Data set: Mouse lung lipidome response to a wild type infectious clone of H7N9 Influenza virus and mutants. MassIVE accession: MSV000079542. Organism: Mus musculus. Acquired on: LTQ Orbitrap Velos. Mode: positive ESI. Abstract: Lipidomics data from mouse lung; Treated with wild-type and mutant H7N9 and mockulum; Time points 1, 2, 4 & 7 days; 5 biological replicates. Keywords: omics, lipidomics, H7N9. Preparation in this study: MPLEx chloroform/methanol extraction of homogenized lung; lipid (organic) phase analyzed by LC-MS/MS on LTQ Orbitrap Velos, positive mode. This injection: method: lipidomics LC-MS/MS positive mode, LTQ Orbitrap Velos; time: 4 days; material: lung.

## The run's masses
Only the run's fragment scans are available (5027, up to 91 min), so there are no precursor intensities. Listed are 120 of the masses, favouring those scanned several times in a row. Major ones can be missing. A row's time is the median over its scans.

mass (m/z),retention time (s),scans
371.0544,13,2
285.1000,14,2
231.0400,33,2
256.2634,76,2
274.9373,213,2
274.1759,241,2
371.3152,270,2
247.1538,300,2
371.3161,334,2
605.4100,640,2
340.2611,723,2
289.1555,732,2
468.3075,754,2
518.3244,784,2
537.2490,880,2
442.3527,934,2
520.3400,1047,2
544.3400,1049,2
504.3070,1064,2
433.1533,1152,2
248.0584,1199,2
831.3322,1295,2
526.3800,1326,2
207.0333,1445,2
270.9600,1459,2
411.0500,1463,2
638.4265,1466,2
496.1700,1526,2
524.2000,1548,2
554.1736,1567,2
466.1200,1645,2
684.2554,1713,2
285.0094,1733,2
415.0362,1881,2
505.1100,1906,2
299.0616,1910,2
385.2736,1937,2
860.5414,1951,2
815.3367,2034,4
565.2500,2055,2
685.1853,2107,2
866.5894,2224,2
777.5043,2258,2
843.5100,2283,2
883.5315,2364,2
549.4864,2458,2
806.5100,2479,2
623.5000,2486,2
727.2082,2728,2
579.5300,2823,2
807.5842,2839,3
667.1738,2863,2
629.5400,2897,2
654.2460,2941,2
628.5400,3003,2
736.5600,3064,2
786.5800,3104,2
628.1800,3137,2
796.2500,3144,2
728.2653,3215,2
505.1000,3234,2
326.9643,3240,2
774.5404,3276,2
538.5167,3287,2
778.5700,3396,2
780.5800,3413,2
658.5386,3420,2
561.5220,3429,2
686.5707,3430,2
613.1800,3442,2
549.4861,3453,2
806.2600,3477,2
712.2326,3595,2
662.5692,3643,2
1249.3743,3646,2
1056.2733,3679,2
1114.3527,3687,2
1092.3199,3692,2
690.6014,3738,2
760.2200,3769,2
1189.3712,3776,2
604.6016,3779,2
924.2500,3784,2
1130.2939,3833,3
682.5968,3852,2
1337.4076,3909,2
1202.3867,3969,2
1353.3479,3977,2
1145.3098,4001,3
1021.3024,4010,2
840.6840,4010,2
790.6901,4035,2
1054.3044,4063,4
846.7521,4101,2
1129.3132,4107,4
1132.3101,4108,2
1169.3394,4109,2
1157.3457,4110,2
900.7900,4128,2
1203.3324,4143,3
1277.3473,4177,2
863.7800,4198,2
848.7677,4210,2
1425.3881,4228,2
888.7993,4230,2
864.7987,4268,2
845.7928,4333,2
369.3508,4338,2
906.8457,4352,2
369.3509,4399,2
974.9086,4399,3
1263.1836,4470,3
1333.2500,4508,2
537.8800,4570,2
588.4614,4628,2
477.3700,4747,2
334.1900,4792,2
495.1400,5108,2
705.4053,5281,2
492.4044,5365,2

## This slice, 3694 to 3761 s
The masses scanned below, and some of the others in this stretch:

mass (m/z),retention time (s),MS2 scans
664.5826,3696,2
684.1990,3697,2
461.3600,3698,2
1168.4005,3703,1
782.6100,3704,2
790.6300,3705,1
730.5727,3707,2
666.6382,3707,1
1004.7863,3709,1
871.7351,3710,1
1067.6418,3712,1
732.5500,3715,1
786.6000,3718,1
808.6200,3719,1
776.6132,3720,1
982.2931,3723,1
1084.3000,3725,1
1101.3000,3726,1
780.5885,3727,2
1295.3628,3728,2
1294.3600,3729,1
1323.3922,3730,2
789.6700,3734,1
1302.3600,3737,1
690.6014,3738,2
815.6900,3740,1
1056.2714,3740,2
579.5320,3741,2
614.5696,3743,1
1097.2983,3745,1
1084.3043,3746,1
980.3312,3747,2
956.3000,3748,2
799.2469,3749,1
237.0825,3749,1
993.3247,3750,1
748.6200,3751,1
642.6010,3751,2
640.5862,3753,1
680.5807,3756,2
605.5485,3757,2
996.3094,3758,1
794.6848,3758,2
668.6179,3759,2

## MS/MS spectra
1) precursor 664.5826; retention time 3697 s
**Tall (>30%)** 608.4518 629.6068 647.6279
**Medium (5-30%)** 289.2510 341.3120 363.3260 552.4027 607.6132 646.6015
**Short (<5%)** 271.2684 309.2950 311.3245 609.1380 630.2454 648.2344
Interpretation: Best ion formula, uncertain: C41H78NO5+. A better scan would help confirm this. Some main peaks are unassigned, so the spectrum may be mixed.

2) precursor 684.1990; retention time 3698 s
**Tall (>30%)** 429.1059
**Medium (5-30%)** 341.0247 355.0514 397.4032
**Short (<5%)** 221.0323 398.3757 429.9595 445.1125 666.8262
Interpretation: Reads as siloxane background ion. A better scan would help confirm this. Estimated probability 0.93.

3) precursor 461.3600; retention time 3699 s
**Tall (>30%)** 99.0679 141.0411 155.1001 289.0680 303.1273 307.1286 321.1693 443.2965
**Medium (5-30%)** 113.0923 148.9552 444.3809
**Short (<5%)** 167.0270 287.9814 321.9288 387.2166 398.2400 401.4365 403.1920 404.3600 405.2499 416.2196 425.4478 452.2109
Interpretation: Best ion formula, uncertain: C29H49O4+. A better scan would help confirm this. Some main peaks are unassigned, so the spectrum may be mixed.

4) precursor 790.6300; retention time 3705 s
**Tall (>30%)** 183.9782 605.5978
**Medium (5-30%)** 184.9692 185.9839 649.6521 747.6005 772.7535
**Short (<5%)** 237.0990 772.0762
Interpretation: Composition C44H89NO8P+; not identified further.

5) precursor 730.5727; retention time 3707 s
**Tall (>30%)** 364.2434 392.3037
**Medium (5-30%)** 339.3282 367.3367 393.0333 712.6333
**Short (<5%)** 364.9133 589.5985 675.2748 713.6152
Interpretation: Best ion formula, uncertain: C41H81NO7P+. A better scan would help confirm this. Estimated probability 0.70.
Fragment ions: 367.3367: C27H43+

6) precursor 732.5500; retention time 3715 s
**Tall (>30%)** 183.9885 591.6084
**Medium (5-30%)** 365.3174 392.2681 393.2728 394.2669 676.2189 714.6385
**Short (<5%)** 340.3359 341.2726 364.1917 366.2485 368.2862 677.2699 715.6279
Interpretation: Best ion formula, uncertain: C40H79NO8P+. A better scan would help confirm this.

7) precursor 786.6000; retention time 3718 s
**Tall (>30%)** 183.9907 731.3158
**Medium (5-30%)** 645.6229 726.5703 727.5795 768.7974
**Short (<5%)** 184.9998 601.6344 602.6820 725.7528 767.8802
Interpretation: Best ion formula, uncertain: C44H85NO8P+. A better scan would help confirm this.

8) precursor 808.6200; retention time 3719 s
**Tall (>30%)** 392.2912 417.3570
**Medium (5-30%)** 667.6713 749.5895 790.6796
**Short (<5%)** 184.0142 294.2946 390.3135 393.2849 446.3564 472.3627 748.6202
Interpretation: Best ion formula, uncertain: C47H87NO7P+. Estimated probability 0.65.
Fragment ions: 392.2912: C20H43NO4P+; 390.3135: C21H45NO3P+

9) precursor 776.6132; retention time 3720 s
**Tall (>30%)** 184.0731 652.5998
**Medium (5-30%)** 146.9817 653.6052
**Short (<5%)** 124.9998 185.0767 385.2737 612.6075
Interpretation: Ion C43H87NO8P+, likely [M+H]+ of C43H86NO8P; structure open. Estimated probability 0.81. Class: Glycerophospholipids.
Fragment ions: 184.0731: C5H15NO4P+

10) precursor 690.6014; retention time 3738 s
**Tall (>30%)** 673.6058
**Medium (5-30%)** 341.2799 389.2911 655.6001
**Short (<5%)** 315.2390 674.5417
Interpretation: Best ion formula, uncertain: C43H80NO5+.

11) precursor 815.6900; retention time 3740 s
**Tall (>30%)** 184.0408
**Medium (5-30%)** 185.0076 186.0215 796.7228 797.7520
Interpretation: Best ion formula, uncertain: C47H94N2O6P+. The selected precursor is its M+2 isotope peak.

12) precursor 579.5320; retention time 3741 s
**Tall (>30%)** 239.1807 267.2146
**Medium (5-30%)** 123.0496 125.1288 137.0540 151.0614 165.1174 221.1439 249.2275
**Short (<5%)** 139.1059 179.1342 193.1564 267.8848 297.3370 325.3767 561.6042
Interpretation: Composition C37H71O4+; not identified further. A better scan would help confirm this.

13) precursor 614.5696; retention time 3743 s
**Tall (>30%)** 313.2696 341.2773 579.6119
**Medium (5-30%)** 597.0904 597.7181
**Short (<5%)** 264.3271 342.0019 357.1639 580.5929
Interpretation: Best ion formula, uncertain: C37H76NO5+. Some main peaks are unassigned, so the spectrum may be mixed.

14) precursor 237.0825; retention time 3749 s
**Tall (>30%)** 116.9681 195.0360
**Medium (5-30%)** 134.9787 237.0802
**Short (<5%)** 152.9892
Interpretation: Reads as inorganic or metal-containing ion. Estimated probability 0.93.

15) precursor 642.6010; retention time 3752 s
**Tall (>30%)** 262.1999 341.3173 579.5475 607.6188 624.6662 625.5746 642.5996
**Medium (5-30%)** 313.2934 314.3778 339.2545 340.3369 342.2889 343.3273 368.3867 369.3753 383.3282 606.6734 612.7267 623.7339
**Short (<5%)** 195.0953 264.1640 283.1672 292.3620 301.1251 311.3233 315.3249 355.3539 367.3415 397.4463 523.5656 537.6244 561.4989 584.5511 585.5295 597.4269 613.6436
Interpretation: Best ion formula, uncertain: C39H80NO5+.

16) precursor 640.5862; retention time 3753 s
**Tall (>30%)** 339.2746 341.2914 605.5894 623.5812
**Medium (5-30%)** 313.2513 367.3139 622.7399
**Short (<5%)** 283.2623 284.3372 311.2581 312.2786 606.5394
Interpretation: Best ion formula, uncertain: C39H78NO5+.

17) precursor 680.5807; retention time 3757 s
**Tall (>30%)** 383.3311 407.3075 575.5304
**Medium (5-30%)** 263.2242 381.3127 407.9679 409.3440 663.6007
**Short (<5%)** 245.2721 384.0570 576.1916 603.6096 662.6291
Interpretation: Composition C41H78NO6+; not identified further. A better scan would help confirm this. Some main peaks are unassigned, so the spectrum may be mixed.

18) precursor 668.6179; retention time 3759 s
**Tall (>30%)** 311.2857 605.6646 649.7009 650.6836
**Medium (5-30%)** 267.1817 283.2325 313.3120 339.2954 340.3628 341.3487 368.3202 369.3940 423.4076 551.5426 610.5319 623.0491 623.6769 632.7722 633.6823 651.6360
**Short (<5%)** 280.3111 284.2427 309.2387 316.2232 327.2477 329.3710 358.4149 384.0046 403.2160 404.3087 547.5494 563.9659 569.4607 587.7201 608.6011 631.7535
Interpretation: Best ion formula, uncertain: C41H82NO5+. Some main peaks are unassigned, so the spectrum may be mixed.

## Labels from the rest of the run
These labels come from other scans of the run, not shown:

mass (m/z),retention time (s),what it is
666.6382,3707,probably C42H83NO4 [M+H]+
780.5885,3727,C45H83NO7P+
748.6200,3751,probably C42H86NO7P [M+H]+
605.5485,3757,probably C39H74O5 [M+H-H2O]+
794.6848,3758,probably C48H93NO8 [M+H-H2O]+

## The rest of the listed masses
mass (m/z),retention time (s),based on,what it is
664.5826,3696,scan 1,tentatively C41H78NO5+ (the spectrum may be mixed)
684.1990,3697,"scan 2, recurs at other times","probably a siloxane background ion (perhaps background, or a peak's tail)"
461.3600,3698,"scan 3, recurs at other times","tentatively C29H49O4+ (the spectrum may be mixed) (perhaps background, or a peak's tail)"
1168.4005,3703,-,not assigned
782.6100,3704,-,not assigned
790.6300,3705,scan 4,probably C44H89NO8P+
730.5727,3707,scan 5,tentatively C41H81NO7P+
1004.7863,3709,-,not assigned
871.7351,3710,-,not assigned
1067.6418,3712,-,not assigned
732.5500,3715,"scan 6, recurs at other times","tentatively C40H79NO8P+ (perhaps background, or a peak's tail)"
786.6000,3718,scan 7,tentatively C44H85NO8P+
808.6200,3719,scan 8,tentatively C47H87NO7P+
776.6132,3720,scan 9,probably C43H86NO8P [M+H]+
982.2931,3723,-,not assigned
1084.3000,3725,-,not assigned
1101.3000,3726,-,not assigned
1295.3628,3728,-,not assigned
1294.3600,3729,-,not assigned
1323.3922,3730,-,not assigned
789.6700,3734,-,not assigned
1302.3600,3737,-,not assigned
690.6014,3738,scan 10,tentatively C43H80NO5+
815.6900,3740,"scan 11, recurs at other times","perhaps an isotope peak of C47H94N2O6P+ (perhaps background, or a peak's tail)"
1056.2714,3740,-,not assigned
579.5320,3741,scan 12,probably C37H71O4+
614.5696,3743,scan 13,tentatively C37H76NO5+ (the spectrum may be mixed)
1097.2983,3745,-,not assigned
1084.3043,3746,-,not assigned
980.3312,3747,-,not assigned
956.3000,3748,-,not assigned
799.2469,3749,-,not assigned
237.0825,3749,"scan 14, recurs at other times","probably an inorganic or metal-containing ion (perhaps background, or a peak's tail)"
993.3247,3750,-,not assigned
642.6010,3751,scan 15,tentatively C39H80NO5+
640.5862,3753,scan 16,tentatively C39H78NO5+
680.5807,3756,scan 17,probably C41H78NO6+ (the spectrum may be mixed)
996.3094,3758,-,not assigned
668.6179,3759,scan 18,tentatively C41H82NO5+ (the spectrum may be mixed)